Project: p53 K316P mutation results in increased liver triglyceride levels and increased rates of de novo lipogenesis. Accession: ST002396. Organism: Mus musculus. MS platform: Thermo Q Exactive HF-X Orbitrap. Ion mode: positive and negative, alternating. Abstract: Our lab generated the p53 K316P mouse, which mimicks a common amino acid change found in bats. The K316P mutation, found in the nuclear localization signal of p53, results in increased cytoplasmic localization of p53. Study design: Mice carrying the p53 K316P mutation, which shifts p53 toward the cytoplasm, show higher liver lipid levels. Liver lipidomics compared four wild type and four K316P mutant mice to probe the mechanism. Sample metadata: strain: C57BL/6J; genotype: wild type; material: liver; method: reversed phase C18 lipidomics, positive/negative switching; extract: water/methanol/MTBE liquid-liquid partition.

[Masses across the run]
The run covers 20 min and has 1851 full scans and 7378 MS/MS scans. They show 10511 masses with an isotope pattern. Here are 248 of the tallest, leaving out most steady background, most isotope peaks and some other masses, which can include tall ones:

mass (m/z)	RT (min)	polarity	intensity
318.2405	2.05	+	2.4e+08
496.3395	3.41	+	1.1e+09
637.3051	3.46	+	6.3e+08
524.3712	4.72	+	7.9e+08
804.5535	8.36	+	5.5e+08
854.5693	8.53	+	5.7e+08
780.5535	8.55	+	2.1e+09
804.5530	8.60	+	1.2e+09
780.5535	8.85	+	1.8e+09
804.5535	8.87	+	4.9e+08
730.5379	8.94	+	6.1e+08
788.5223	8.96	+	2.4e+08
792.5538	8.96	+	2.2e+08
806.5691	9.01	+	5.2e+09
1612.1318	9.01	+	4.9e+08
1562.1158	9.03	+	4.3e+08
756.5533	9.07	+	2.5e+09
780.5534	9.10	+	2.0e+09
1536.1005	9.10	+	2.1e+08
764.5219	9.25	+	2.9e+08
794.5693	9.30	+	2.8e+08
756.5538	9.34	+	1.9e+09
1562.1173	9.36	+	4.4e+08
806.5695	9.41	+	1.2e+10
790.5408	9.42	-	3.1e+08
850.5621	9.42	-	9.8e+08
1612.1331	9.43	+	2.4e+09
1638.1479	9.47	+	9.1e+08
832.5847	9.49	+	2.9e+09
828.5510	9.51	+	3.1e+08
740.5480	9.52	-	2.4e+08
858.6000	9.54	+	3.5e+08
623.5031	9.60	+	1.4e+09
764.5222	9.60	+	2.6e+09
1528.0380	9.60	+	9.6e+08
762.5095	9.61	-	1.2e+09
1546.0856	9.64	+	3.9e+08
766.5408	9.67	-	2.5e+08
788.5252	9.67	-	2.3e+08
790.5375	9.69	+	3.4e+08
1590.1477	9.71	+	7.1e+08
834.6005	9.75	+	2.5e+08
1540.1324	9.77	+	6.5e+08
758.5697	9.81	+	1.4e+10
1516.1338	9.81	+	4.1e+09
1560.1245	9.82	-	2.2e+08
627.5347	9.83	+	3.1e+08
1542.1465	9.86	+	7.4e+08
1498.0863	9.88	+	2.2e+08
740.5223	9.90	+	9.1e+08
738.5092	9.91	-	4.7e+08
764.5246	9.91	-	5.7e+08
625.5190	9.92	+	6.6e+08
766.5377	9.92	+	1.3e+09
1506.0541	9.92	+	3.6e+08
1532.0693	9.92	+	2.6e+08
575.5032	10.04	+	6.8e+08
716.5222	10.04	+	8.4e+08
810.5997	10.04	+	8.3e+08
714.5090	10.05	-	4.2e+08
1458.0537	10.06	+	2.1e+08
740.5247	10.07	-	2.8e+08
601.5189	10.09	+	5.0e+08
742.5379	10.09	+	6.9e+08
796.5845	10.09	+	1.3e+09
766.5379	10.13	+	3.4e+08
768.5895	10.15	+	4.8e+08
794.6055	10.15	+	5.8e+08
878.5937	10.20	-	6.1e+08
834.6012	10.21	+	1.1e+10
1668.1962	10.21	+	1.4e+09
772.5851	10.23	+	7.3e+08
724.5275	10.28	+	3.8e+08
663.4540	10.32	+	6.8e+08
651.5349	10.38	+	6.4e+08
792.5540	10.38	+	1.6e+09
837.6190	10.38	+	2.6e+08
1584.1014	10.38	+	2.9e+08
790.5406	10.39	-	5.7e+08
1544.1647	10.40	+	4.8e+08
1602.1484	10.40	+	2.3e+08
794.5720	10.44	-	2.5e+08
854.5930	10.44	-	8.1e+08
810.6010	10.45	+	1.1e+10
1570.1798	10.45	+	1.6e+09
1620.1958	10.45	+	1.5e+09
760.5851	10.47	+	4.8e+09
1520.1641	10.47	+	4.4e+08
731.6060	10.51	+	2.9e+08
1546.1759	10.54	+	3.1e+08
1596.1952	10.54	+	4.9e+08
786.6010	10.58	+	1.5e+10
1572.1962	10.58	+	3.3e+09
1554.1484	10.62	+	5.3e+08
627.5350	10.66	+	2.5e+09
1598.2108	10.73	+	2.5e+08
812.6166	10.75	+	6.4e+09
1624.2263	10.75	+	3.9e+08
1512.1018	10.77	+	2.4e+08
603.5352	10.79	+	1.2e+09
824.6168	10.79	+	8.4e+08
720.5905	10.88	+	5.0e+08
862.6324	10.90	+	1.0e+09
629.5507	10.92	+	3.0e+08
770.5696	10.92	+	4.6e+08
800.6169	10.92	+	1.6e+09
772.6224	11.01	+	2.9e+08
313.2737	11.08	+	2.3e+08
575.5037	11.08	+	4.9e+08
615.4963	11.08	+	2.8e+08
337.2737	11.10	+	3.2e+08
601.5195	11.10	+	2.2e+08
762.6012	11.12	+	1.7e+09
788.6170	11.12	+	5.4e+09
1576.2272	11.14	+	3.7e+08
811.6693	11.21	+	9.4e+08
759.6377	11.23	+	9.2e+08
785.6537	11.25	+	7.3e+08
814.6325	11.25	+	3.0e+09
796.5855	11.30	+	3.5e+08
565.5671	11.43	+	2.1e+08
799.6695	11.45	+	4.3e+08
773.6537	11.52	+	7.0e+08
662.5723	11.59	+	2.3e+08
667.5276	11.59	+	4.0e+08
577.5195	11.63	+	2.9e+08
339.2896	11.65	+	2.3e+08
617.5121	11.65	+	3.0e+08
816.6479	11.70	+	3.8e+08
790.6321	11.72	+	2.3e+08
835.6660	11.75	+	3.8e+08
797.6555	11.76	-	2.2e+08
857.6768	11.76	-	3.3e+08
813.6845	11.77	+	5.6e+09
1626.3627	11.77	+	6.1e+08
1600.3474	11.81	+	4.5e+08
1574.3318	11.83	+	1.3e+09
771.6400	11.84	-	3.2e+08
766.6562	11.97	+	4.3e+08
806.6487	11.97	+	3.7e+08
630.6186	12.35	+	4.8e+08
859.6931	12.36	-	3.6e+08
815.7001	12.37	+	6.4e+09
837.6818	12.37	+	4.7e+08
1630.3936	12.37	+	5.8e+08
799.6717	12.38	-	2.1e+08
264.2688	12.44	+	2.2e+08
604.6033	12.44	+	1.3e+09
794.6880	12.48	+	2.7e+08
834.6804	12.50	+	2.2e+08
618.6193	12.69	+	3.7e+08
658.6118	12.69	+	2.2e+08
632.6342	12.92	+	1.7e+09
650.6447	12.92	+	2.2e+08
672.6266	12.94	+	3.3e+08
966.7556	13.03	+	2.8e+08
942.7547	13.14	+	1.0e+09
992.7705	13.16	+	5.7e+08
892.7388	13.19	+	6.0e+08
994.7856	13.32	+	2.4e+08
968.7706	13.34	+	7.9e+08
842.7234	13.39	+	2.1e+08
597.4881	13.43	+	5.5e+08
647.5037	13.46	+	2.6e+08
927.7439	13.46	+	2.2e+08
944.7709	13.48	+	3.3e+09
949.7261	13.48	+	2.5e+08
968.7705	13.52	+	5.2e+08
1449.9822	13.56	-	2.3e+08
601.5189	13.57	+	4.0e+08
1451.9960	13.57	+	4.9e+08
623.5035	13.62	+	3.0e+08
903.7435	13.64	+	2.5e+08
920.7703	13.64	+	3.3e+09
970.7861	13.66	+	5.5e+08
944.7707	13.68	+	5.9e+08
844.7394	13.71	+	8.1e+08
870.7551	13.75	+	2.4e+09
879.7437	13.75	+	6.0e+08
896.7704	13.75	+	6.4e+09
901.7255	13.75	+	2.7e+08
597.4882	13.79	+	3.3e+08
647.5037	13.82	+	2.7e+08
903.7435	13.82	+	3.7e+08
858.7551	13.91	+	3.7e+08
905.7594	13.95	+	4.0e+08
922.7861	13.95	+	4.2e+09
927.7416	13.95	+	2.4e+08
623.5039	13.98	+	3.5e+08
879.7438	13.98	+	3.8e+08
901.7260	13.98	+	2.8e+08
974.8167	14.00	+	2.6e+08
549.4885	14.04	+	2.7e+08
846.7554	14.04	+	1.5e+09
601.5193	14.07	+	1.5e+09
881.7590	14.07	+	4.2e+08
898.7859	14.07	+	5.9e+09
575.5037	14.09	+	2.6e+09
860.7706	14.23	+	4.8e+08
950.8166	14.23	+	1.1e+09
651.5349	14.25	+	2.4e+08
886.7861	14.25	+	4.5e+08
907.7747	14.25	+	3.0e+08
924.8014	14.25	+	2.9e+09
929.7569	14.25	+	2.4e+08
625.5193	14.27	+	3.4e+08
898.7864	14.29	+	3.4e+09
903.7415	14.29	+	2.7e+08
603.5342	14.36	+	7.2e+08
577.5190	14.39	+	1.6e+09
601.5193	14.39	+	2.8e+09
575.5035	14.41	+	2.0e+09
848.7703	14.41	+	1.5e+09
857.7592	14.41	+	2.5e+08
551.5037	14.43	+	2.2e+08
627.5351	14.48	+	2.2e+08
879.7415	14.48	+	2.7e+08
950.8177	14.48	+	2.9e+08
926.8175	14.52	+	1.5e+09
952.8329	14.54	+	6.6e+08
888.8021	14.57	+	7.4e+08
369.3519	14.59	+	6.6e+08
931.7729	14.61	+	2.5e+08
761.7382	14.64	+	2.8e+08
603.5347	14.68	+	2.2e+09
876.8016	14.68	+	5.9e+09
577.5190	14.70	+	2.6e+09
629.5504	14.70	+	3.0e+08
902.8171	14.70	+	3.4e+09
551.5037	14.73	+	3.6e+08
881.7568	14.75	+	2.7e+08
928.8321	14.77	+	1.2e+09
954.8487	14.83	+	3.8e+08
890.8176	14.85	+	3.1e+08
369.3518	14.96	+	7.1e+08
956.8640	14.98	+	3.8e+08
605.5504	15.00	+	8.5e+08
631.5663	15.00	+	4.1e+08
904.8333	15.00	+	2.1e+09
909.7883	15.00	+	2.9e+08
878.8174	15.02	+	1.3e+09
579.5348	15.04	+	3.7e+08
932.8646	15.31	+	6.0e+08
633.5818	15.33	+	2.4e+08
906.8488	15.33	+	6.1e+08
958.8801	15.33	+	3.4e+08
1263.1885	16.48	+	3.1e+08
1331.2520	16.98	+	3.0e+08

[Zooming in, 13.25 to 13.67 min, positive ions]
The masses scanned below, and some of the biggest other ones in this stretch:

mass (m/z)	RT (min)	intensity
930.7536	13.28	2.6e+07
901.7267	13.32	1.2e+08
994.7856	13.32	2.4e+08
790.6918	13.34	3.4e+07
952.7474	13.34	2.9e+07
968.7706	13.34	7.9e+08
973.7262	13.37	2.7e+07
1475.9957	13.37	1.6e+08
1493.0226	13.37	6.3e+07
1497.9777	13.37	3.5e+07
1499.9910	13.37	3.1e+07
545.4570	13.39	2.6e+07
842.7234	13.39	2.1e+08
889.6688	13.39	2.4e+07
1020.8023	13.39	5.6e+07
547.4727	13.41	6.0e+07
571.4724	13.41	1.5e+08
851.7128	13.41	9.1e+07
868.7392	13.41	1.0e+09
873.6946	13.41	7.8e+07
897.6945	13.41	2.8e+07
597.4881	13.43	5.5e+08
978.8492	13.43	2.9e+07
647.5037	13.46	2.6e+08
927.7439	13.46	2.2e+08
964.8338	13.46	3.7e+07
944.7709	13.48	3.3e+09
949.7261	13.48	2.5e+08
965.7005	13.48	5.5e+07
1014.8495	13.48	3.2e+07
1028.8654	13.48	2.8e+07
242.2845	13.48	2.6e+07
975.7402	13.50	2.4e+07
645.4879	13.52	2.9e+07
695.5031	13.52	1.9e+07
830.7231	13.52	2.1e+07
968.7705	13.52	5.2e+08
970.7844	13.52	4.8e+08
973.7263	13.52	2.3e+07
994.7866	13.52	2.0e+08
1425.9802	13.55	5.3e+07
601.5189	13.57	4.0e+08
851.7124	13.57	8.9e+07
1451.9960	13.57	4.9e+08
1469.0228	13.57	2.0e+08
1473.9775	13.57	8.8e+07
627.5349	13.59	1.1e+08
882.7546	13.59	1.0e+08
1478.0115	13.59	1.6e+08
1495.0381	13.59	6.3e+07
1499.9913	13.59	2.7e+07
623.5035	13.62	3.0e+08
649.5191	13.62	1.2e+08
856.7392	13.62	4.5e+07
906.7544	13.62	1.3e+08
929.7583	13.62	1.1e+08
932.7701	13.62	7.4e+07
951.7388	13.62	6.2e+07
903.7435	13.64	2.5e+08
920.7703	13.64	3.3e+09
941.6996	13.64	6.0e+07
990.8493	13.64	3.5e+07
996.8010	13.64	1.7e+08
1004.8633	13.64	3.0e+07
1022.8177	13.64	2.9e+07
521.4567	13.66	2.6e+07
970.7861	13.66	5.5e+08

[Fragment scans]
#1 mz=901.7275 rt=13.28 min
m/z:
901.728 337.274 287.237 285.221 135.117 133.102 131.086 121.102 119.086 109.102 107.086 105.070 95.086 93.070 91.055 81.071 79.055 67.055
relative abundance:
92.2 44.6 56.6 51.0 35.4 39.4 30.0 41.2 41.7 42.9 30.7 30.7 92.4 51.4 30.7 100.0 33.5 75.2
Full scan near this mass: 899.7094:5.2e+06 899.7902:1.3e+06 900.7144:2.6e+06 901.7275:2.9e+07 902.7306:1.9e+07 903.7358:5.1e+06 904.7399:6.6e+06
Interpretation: Tentative composition C59H97O6+.
Annotated peaks:
- 67.055: C5H7+
- 79.055: C6H7+
- 81.071: C6H9+
- 91.055: C7H7+
- 93.070: C7H9+
- 95.086: C7H11+
- 105.070: C8H9+
- 107.086: C8H11+
- 109.102: C8H13+
- 119.086: C9H11+
- 121.102: C9H13+
- 131.086: C10H11+
- 133.102: C10H13+
- 135.117: C10H15+
- 285.221: C20H29O+
- 287.237: C20H31O+
- 337.274: C21H37O3+
- 901.728: C59H97O6+ (precursor)

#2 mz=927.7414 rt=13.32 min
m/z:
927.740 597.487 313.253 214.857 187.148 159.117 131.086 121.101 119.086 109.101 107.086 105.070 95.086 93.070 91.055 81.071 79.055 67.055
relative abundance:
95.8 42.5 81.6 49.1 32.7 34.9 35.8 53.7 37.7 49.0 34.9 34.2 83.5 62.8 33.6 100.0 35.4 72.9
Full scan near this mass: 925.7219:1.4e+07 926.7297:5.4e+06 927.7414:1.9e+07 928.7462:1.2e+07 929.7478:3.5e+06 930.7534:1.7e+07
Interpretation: Low-mass fragments fit 159.117 C12H15+, 131.086 C10H11+, 121.101 C9H13+, 119.086 C9H11+, 109.101 C8H13+, 107.086 C8H11+, 105.070 C8H9+, 95.086 C7H11+, 93.070 C7H9+, 91.055 C7H7+, 81.071 C6H9+, 79.055 C6H7+, 67.055 C5H7+.

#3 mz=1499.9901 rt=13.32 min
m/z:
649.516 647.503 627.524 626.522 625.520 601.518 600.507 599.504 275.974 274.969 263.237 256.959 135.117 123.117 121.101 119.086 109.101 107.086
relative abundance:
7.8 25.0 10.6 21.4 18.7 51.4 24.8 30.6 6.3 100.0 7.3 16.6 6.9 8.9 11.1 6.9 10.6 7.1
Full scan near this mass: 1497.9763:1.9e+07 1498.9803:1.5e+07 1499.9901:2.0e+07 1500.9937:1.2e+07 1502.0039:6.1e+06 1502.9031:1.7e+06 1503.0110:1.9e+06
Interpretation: Tentative composition C83H144NaO17P2+. What was isolated is the M+2 isotope of that ion.

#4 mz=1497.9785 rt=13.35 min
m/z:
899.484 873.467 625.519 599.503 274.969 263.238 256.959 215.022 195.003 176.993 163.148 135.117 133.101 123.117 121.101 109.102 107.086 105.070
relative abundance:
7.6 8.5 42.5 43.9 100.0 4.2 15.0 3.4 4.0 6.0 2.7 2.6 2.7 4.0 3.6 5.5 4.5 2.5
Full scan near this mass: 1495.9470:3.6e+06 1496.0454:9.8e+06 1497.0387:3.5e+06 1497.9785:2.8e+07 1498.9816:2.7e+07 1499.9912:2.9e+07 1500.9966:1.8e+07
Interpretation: C83H144NaO17P2+; most likely C83H144O17P2 as [M+Na]+. No structure assigned.
Annotated peaks:
- 107.086: C8H11+
- 109.102: C8H13+
- 123.117: C9H15+
- 176.993: C3H7NaO5P+
- 195.003: C3H9NaO6P+
- 256.959: C3H8NaO8P2+
- 263.238: C18H31O+

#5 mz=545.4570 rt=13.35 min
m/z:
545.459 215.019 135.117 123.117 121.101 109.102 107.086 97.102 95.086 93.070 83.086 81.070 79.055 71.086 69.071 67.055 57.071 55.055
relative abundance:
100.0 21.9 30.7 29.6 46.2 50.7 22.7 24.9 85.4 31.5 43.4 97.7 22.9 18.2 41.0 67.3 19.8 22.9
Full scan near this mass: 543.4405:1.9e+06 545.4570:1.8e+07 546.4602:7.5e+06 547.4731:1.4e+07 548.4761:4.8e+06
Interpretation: Tentative composition C35H61O4+.
Annotated peaks:
- 55.055: C4H7+
- 57.071: C4H9+
- 67.055: C5H7+
- 69.071: C5H9+
- 71.086: C5H11+
- 79.055: C6H7+
- 81.070: C6H9+
- 83.086: C6H11+
- 93.070: C7H9+
- 95.086: C7H11+
- 97.102: C7H13+
- 107.086: C8H11+
- 109.102: C8H13+
- 121.101: C9H13+
- 123.117: C9H15+
- 135.117: C10H15+
- 545.459: C35H61O4+ (precursor)

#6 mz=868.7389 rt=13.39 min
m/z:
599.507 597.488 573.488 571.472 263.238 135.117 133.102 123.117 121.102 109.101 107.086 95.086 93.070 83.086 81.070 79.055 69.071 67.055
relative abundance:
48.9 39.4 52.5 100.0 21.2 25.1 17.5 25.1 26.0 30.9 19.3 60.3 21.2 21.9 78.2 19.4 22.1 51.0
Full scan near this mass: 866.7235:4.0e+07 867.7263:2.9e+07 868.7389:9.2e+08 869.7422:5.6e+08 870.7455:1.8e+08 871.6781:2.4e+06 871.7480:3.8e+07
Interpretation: [M+NH4]+ of TG 52:6, C55H94O6 (rule-based lipid annotation).
Annotated peaks:
- 67.055: C5H7+
- 69.071: C5H9+
- 79.055: C6H7+
- 81.070: C6H9+
- 83.086: C6H11+
- 93.070: C7H9+
- 95.086: C7H11+
- 107.086: C8H11+
- 109.101: C8H13+
- 121.102: C9H13+
- 123.117: C9H15+
- 133.102: C10H13+
- 135.117: C10H15+
- 263.238: C18H31O+
- 571.472: C37H63O4+
- 573.488: C37H65O4+
- 597.488: C39H65O4+
- 599.507: C39H67O4+

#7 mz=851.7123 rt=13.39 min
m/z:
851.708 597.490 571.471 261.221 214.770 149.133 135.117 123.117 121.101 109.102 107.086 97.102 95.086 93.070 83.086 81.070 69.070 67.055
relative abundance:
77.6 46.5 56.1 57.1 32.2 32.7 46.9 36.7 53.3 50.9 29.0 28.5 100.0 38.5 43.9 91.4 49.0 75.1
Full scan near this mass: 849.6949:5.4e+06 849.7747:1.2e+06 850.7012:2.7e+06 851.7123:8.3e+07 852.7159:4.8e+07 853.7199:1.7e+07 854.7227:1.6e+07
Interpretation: Comes out with scan 6, and the two masses fit one molecule, C55H94O6, as [M+NH4]+ there and [M+H]+ here. Without that clue: Low-mass fragments fit 149.133 C11H17+, 135.117 C10H15+, 123.117 C9H15+, 121.101 C9H13+, 109.102 C8H13+, 107.086 C8H11+, 97.102 C7H13+, 95.086 C7H11+, 93.070 C7H9+, 83.086 C6H11+, 81.070 C6H9+, 69.070 C5H9+, 67.055 C5H7+.

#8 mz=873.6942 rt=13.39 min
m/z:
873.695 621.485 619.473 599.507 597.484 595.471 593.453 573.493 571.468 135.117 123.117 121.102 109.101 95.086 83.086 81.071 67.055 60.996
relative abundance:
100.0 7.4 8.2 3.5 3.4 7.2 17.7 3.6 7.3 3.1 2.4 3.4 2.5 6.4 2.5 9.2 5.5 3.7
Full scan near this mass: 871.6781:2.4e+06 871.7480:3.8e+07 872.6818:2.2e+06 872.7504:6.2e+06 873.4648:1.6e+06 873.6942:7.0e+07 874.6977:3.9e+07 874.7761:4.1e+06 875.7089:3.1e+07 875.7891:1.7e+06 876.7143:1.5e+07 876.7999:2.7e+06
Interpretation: Comes out with scan 6, and together they fit one molecule, C55H94O6, as [M+NH4]+ there and [M+Na]+ here. The ion is then C55H94NaO6+.
Annotated peaks:
- 67.055: C5H7+
- 81.071: C6H9+
- 83.086: C6H11+
- 95.086: C7H11+
- 109.101: C8H13+
- 121.102: C9H13+
- 123.117: C9H15+
- 135.117: C10H15+
- 593.453: C37H62NaO4+
- 595.471: C37H64NaO4+
- 599.507: C39H67O4+
- 621.485: C39H66NaO4+
- 873.695: C55H94NaO6+ (precursor)

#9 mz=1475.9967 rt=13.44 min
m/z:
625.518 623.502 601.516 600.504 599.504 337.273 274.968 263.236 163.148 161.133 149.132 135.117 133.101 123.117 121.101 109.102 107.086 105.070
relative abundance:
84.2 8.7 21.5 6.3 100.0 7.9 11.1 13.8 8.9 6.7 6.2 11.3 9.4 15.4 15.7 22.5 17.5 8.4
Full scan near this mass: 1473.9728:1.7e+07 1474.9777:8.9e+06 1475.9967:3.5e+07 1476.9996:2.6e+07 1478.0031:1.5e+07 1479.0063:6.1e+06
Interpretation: Elutes with scan 4, and together they fit one molecule, C83H144O17P2, as [M+Na]+ there and [M+H]+ here. The ion is then C83H145O17P2+.

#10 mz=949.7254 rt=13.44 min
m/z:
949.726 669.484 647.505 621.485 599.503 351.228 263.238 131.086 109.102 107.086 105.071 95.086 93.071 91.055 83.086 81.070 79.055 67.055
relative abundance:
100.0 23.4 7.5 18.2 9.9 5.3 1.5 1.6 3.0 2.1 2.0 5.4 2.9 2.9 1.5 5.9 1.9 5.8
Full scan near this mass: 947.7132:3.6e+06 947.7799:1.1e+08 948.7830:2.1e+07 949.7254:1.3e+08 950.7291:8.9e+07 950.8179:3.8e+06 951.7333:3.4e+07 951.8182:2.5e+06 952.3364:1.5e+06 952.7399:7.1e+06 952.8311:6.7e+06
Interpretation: The ion is C61H98NaO6+. Class: Glycerolipids.
Annotated peaks:
- 67.055: C5H7+
- 79.055: C6H7+
- 81.070: C6H9+
- 83.086: C6H11+
- 91.055: C7H7+
- 93.071: C7H9+
- 95.086: C7H11+
- 105.071: C8H9+
- 107.086: C8H11+
- 109.102: C8H13+
- 131.086: C10H11+
- 263.238: C18H31O+
- 621.485: C39H66NaO4+
- 949.726: C61H98NaO6+ (precursor)

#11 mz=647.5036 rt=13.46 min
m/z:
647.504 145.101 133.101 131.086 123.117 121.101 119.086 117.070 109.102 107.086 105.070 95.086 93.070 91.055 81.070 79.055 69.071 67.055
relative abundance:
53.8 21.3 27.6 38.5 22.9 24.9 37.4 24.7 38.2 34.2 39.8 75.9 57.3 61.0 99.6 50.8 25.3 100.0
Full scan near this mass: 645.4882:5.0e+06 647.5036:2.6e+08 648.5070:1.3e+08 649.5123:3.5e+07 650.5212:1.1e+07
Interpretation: Elutes with scan 10, which has this ion among its fragments, so it may be a piece broken off in the ion source. Going by this scan only: C43H67O4+; most likely C43H68O5 as [M+H-H2O]+. No structure assigned.
Annotated peaks:
- 67.055: C5H7+
- 69.071: C5H9+
- 79.055: C6H7+
- 81.070: C6H9+
- 91.055: C7H7+
- 93.070: C7H9+
- 95.086: C7H11+
- 105.070: C8H9+
- 107.086: C8H11+
- 109.102: C8H13+
- 117.070: C9H9+
- 119.086: C9H11+
- 121.101: C9H13+
- 123.117: C9H15+
- 131.086: C10H11+
- 133.101: C10H13+
- 145.101: C11H13+
- 647.504: C43H67O4+ (precursor)

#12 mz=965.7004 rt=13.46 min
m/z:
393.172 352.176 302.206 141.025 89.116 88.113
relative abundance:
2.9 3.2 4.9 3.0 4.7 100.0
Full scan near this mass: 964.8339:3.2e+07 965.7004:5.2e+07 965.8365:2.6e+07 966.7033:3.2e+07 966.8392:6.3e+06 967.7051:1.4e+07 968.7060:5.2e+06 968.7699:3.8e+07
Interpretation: Elutes with scan 10, and the two masses fit one molecule, C61H98O6, as [M+Na]+ there and [M+K]+ here. The ion is then C61H98KO6+.

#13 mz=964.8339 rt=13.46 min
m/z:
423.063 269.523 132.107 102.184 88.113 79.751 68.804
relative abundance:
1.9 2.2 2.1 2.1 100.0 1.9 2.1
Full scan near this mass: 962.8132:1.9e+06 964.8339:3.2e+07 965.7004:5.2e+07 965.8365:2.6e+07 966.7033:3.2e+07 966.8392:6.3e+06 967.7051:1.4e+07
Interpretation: Tentative composition C62H110NO6+.
Annotated peaks:
- 88.113: C5H14N+

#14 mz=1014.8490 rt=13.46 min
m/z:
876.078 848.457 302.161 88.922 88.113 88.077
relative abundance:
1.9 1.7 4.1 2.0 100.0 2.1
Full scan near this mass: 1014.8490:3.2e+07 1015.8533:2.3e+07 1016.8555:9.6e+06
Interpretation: Tentative composition C66H112NO6+.
Annotated peaks:
- 302.161: C14H24NO6+

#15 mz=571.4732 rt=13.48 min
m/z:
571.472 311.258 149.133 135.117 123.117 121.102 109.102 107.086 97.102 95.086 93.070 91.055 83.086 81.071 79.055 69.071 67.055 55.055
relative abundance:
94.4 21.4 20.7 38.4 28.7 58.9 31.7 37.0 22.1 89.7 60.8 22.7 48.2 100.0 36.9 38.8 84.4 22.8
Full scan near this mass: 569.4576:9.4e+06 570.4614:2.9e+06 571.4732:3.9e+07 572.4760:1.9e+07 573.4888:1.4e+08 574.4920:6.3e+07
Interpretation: Elutes with scan 6, whose fragments include this mass, so it may be a piece formed before the scan. Without that clue: Tentative composition C37H63O4+.
Annotated peaks:
- 55.055: C4H7+
- 67.055: C5H7+
- 69.071: C5H9+
- 79.055: C6H7+
- 81.071: C6H9+
- 83.086: C6H11+
- 91.055: C7H7+
- 93.070: C7H9+
- 95.086: C7H11+
- 97.102: C7H13+
- 107.086: C8H11+
- 109.102: C8H13+
- 121.102: C9H13+
- 123.117: C9H15+
- 135.117: C10H15+
- 149.133: C11H17+
- 311.258: C19H35O3+
- 571.472: C37H63O4+ (precursor)

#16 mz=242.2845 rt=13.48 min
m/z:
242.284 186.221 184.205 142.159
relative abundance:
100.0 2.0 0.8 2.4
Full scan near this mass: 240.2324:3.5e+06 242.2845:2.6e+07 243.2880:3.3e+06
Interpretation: Likely Tetrabutylammonium, CCCC[N+](CCCC)(CCCC)CCCC or a close isomer (C16H36N, [M]+).
Annotated peaks:
- 142.159: C9H20N+
- 186.221: C12H28N+ (loss of C4H8)
- 242.284: C16H36N+ (precursor)
Candidates for C16H36N [M]+, with the chance of each:
- Tetrabutylammonium, CCCC[N+](CCCC)(CCCC)CCCC 48%
- other 52%

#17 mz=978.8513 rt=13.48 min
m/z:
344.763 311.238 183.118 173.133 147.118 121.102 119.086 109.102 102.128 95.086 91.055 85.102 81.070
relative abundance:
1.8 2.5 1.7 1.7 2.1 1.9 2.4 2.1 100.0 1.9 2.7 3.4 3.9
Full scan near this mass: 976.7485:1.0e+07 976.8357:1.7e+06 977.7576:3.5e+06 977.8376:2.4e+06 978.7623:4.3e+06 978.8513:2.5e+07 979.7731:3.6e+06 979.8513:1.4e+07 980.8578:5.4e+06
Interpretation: Tentative composition C63H112NO6+.

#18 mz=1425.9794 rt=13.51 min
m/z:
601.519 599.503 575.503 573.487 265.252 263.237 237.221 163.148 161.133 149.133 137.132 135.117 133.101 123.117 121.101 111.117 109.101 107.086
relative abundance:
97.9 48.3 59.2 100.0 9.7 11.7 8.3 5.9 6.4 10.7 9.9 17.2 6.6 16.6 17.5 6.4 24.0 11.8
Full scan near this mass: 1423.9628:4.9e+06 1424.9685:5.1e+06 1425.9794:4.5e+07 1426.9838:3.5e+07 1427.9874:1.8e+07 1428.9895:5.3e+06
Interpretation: The ion is C79H143O17P2+. Much of the strong signal is not assigned to this ion.

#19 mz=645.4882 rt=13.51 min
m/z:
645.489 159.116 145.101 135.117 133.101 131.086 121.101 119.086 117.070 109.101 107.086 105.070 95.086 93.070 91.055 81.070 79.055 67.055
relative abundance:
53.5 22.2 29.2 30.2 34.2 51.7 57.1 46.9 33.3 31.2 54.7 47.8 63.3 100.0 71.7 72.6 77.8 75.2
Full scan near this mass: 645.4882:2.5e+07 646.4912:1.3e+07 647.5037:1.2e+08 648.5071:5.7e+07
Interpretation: Tentative composition C41H66NaO4+. This ion alone may not settle the call.
Annotated peaks:
- 67.055: C5H7+
- 79.055: C6H7+
- 81.070: C6H9+
- 91.055: C7H7+
- 93.070: C7H9+
- 95.086: C7H11+
- 105.070: C8H9+
- 107.086: C8H11+
- 109.101: C8H13+
- 117.070: C9H9+
- 119.086: C9H11+
- 121.101: C9H13+
- 131.086: C10H11+
- 133.101: C10H13+
- 135.117: C10H15+
- 145.101: C11H13+
- 159.116: C12H15+
- 645.489: C41H66NaO4+ (precursor)

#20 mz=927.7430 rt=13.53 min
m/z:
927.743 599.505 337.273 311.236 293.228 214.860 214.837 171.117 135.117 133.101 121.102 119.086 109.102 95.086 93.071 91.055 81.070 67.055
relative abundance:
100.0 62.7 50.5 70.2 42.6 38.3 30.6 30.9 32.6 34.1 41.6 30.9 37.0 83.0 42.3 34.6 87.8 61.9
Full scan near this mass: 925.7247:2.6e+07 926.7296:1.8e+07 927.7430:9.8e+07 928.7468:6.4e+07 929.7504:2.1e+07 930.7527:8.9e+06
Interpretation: Elutes with scan 10, and the two masses fit one molecule, C61H98O6, as [M+Na]+ there and [M+H]+ here. The ion is then C61H99O6+.
Annotated peaks:
- 67.055: C5H7+
- 81.070: C6H9+
- 91.055: C7H7+
- 93.071: C7H9+
- 95.086: C7H11+
- 109.102: C8H13+
- 119.086: C9H11+
- 121.102: C9H13+
- 133.101: C10H13+
- 135.117: C10H15+
- 171.117: C13H15+
- 293.228: C22H29+
- 337.273: C21H37O3+
- 599.505: C39H67O4+
- 927.743: C61H99O6+ (precursor)

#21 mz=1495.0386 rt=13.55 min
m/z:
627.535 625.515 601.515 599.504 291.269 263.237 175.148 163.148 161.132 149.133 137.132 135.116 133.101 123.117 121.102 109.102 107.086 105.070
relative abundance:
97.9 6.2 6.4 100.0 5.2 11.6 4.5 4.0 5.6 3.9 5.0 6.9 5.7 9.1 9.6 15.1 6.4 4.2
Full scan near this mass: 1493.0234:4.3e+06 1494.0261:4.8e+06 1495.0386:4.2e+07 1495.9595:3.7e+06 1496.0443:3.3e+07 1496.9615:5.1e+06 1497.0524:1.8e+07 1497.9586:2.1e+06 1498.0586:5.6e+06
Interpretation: Tentative composition C83H150NO17P2+. Much of the strong signal is not assigned to this ion.

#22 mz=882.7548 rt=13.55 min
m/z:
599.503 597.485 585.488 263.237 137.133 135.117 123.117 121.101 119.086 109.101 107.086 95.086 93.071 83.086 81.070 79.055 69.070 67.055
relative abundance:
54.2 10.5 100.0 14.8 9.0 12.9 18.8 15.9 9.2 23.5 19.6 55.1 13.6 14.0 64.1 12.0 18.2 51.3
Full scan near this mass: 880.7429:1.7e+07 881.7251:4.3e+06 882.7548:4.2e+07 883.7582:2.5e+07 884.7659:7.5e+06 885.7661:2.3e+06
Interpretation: triacylglycerol; TG 53:6; C56H96O6; [M+NH4]+.
Annotated peaks:
- 67.055: C5H7+
- 69.070: C5H9+
- 79.055: C6H7+
- 81.070: C6H9+
- 83.086: C6H11+
- 93.071: C7H9+
- 95.086: C7H11+
- 107.086: C8H11+
- 109.101: C8H13+
- 119.086: C9H11+
- 121.101: C9H13+
- 123.117: C9H15+
- 135.117: C10H15+
- 137.133: C10H17+
- 263.237: C18H31O+
- 585.488: C38H65O4+
- 599.503: C39H67O4+

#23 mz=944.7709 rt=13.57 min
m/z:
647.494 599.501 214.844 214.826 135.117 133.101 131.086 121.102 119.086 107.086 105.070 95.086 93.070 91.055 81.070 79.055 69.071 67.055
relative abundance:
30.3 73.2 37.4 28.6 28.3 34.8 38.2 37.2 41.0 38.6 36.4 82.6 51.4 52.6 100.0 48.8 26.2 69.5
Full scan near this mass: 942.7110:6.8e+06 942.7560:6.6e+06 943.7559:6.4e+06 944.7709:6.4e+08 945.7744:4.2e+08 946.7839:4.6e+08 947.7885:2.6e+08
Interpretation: Appears at about the same time as scan 10, and together they fit one molecule, C61H98O6, as [M+Na]+ there and [M+NH4]+ here. That would make the ion C61H102NO6+.
Annotated peaks:
- 67.055: C5H7+
- 69.071: C5H9+
- 79.055: C6H7+
- 81.070: C6H9+
- 91.055: C7H7+
- 93.070: C7H9+
- 95.086: C7H11+
- 105.070: C8H9+
- 107.086: C8H11+
- 119.086: C9H11+
- 121.102: C9H13+
- 131.086: C10H11+
- 133.101: C10H13+
- 135.117: C10H15+
- 647.494: C42H65NO4+•

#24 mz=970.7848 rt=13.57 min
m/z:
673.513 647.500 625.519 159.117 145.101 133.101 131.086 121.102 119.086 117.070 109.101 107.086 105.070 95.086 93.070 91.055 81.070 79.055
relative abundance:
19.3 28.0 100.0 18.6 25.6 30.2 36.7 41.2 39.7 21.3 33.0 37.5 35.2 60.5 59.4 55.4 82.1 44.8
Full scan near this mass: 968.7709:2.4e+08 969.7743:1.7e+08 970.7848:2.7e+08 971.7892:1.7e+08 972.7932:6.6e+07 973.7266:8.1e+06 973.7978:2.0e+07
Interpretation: Tentative composition C63H104NO6+.
Annotated peaks:
- 79.055: C6H7+
- 81.070: C6H9+
- 91.055: C7H7+
- 93.070: C7H9+
- 95.086: C7H11+
- 105.070: C8H9+
- 107.086: C8H11+
- 109.101: C8H13+
- 117.070: C9H9+
- 119.086: C9H11+
- 121.102: C9H13+
- 131.086: C10H11+
- 133.101: C10H13+
- 145.101: C11H13+
- 159.117: C12H15+
- 625.519: C41H69O4+

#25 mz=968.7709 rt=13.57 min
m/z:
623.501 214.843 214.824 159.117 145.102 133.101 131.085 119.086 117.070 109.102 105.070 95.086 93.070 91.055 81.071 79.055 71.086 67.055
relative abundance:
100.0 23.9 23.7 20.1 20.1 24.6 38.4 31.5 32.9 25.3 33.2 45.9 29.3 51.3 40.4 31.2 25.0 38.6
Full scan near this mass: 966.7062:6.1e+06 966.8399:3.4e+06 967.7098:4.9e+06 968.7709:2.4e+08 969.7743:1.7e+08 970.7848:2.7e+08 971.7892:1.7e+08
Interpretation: The ion is C63H102NO6+.
Annotated peaks:
- 67.055: C5H7+
- 71.086: C5H11+
- 79.055: C6H7+
- 81.071: C6H9+
- 91.055: C7H7+
- 93.070: C7H9+
- 95.086: C7H11+
- 105.070: C8H9+
- 109.102: C8H13+
- 117.070: C9H9+
- 119.086: C9H11+
- 131.085: C10H11+
- 133.101: C10H13+
- 145.102: C11H13+
- 159.117: C12H15+

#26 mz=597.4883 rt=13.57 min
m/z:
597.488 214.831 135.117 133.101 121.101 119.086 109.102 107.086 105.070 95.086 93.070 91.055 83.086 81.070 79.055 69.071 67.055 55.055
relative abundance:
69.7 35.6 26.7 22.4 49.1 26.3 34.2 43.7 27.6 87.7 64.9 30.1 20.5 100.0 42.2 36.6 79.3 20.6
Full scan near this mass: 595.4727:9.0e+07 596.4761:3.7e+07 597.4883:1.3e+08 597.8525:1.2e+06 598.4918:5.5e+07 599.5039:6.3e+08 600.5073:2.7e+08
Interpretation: Appears at about the same time as scan 6, whose fragments include this mass, so it may be a piece broken off in the ion source. Going by this scan only: Tentative composition C39H65O4+.
Annotated peaks:
- 55.055: C4H7+
- 67.055: C5H7+
- 69.071: C5H9+
- 79.055: C6H7+
- 81.070: C6H9+
- 83.086: C6H11+
- 91.055: C7H7+
- 93.070: C7H9+
- 95.086: C7H11+
- 105.070: C8H9+
- 107.086: C8H11+
- 109.102: C8H13+
- 119.086: C9H11+
- 121.101: C9H13+
- 133.101: C10H13+
- 135.117: C10H15+
- 597.488: C39H65O4+ (precursor)

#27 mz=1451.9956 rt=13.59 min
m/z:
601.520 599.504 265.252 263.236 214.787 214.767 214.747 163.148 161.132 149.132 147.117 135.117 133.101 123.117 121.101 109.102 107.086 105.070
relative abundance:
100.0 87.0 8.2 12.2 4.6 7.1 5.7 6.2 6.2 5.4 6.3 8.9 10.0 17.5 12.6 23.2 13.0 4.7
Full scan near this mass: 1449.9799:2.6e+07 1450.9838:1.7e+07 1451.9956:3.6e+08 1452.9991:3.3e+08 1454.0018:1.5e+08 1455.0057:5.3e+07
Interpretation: The ion is C81H145O17P2+. Much of the strong signal is not assigned to this ion.

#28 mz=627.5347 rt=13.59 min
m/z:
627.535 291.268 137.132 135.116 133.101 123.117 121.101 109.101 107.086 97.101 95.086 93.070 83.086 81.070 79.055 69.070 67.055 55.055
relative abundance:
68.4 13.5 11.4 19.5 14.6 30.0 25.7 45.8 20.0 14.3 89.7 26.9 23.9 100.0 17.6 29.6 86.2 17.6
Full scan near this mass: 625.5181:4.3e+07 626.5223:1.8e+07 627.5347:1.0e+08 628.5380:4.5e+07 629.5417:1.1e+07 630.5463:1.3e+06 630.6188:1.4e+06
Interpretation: Tentative composition C41H71O4+. Class: Glycerolipids.
Annotated peaks:
- 55.055: C4H7+
- 67.055: C5H7+
- 69.070: C5H9+
- 79.055: C6H7+
- 81.070: C6H9+
- 83.086: C6H11+
- 93.070: C7H9+
- 95.086: C7H11+
- 97.101: C7H13+
- 107.086: C8H11+
- 109.101: C8H13+
- 121.101: C9H13+
- 123.117: C9H15+
- 133.101: C10H13+
- 135.116: C10H15+
- 137.132: C10H17+
- 627.535: C41H71O4+ (precursor)

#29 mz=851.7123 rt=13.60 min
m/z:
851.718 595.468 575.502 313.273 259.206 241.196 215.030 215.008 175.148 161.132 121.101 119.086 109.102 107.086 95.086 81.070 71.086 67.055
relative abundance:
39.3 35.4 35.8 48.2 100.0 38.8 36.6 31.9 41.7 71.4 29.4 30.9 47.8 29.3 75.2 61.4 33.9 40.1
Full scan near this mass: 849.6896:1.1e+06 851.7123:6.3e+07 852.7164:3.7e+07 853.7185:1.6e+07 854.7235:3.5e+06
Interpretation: The ion is C55H95O6+. Class: Glycerolipids.
Annotated peaks:
- 67.055: C5H7+
- 71.086: C5H11+
- 81.070: C6H9+
- 95.086: C7H11+
- 107.086: C8H11+
- 109.102: C8H13+
- 119.086: C9H11+
- 121.101: C9H13+
- 161.132: C12H17+
- 175.148: C13H19+
- 241.196: C18H25+
- 259.206: C18H27O+
- 313.273: C19H37O3+
- 851.718: C55H95O6+ (precursor)

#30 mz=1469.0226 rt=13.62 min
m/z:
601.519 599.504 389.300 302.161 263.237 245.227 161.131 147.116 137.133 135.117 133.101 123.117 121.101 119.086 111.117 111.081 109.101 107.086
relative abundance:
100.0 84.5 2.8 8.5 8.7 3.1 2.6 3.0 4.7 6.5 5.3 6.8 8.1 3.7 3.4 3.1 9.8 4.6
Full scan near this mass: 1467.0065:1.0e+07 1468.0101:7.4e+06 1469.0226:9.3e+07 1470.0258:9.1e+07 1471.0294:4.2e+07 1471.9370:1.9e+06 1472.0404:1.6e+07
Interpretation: Comes out with scan 27, and together they fit one molecule, C81H144O17P2, as [M+H]+ there and [M+NH4]+ here. The ion is then C81H148NO17P2+.

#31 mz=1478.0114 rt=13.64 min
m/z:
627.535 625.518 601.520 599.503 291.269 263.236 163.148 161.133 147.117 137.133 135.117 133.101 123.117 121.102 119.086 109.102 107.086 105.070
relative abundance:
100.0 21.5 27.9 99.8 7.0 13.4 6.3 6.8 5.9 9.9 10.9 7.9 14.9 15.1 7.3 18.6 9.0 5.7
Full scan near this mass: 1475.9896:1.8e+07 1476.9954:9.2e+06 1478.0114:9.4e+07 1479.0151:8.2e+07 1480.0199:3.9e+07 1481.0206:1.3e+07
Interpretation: Comes out with scan 21, and together they fit one molecule, C83H146O17P2, as [M+NH4]+ there and [M+H]+ here. The ion is then C83H147O17P2+.

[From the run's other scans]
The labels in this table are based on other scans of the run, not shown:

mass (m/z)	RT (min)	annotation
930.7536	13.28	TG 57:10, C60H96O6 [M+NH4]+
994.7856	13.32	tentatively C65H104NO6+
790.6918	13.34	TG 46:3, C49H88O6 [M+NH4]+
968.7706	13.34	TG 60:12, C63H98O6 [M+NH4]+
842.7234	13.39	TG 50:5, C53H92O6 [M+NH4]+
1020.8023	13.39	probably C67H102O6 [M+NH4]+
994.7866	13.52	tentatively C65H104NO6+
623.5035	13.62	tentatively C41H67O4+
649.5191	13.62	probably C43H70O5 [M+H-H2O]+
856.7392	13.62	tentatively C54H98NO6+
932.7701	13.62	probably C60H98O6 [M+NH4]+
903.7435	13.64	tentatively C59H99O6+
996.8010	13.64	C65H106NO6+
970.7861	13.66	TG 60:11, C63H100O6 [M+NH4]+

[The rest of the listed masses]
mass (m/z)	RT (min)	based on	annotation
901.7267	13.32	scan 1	tentatively C59H97O6+
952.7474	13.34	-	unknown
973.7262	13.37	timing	probably [M+Na]+ of the molecule that gives 968.7706 (TG 60:12)
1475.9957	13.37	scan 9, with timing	probably [M+H]+ of the molecule that gives 1497.9777 (C83H144O17P2)
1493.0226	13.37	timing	probably [M+NH4]+ of the molecule that gives 1497.9777 (C83H144O17P2)
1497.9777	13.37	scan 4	probably C83H144O17P2 [M+Na]+
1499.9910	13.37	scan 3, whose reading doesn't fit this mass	unknown
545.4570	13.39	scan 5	tentatively C35H61O4+
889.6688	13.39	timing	probably [M+K]+ of the molecule that gives 868.7392 (TG 52:6)
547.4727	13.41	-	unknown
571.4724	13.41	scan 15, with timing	C37H63O4+, probably an in-source fragment of the molecule that gives 868.7392 (TG 52:6)
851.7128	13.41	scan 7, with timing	probably [M+H]+ of the molecule that gives 868.7392 (TG 52:6)
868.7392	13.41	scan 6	TG 52:6, C55H94O6 [M+NH4]+
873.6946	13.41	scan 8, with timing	probably [M+Na]+ of the molecule that gives 868.7392 (TG 52:6)
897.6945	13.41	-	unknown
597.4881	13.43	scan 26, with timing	C39H65O4+, probably an in-source fragment of the molecule that gives 868.7392 (TG 52:6)
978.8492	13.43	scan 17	tentatively C63H112NO6+
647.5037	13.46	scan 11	probably C43H68O5 [M+H-H2O]+
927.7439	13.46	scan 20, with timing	probably [M+H]+ of the molecule that gives 944.7709 (C61H98O6)
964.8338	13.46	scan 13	tentatively C62H110NO6+
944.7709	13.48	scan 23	C61H102NO6+, which with 927.7439, 949.7261 and 965.7005 fits [M+NH4]+ of C61H98O6
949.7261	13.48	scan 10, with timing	probably [M+Na]+ of the molecule that gives 944.7709 (C61H98O6)
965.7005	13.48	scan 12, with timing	probably [M+K]+ of the molecule that gives 944.7709 (C61H98O6)
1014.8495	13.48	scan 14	tentatively C66H112NO6+
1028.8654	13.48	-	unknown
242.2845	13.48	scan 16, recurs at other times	likely Tetrabutylammonium or an isomer, C16H36N [M]+, usually a lab contaminant (perhaps background, or a peak's tail)
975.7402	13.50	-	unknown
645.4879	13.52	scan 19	tentatively C41H66NaO4+
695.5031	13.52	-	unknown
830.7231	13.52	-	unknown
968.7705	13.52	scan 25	C63H102NO6+
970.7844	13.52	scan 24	tentatively C63H104NO6+
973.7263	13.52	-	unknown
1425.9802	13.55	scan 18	probably C79H143O17P2+ (the spectrum may be mixed)
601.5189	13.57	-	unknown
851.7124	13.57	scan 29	C55H95O6+
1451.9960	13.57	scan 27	probably C81H145O17P2+ (the spectrum may be mixed), which with 1473.9775 and 1469.0228 fits [M+H]+ of C81H144O17P2
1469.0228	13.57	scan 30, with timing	probably [M+NH4]+ of the molecule that gives 1451.9960 (C81H144O17P2)
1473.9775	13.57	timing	probably [M+Na]+ of the molecule that gives 1451.9960 (C81H144O17P2)
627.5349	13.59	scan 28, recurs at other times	tentatively C41H71O4+ (perhaps background, or a peak's tail)
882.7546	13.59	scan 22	TG 53:6, C56H96O6 [M+NH4]+
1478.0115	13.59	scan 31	probably C83H147O17P2+ (the spectrum may be mixed), which with 1499.9913 and 1495.0381 fits [M+H]+ of C83H146O17P2
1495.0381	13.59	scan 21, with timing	probably [M+NH4]+ of the molecule that gives 1478.0115 (C83H146O17P2)
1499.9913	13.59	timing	probably [M+Na]+ of the molecule that gives 1478.0115 (C83H146O17P2)
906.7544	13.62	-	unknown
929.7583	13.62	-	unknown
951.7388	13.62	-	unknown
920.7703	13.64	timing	probably [M+NH4]+ of the molecule that gives 903.7435 (tentatively C59H98O6)
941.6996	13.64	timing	probably [M+K]+ of the molecule that gives 903.7435 (tentatively C59H98O6)
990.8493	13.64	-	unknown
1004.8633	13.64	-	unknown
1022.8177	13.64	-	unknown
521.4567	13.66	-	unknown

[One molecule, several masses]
- At 13.34 min, 2 masses probably come from one molecule, TG 60:12 (C63H98O6): 968.7706 [M+NH4]+ and 973.7262 [M+Na]+.
- At 13.37 min, 3 masses probably come from one molecule, C83H144O17P2: 1497.9777 [M+Na]+, 1475.9957 [M+H]+ and 1493.0226 [M+NH4]+.
- At 13.41 min, 6 masses probably come from one molecule, TG 52:6 (C55H94O6): 868.7392 [M+NH4]+, 851.7128 [M+H]+, 873.6946 [M+Na]+, 889.6688 [M+K]+, 571.4724 fragment and 597.4881 fragment.
- At 13.48 min, 4 masses probably come from one molecule, C61H98O6: 944.7709 [M+NH4]+, 927.7439 [M+H]+, 949.7261 [M+Na]+ and 965.7005 [M+K]+.
- At 13.57 min, 3 masses probably come from one molecule, C81H144O17P2: 1451.9960 [M+H]+, 1473.9775 [M+Na]+ and 1469.0228 [M+NH4]+.
- At 13.59 min, 3 masses probably come from one molecule, C83H146O17P2: 1478.0115 [M+H]+, 1499.9913 [M+Na]+ and 1495.0381 [M+NH4]+.
- At 13.64 min, 3 masses probably come from one molecule, C59H98O6: 903.7435 [M+H]+, 920.7703 [M+NH4]+ and 941.6996 [M+K]+.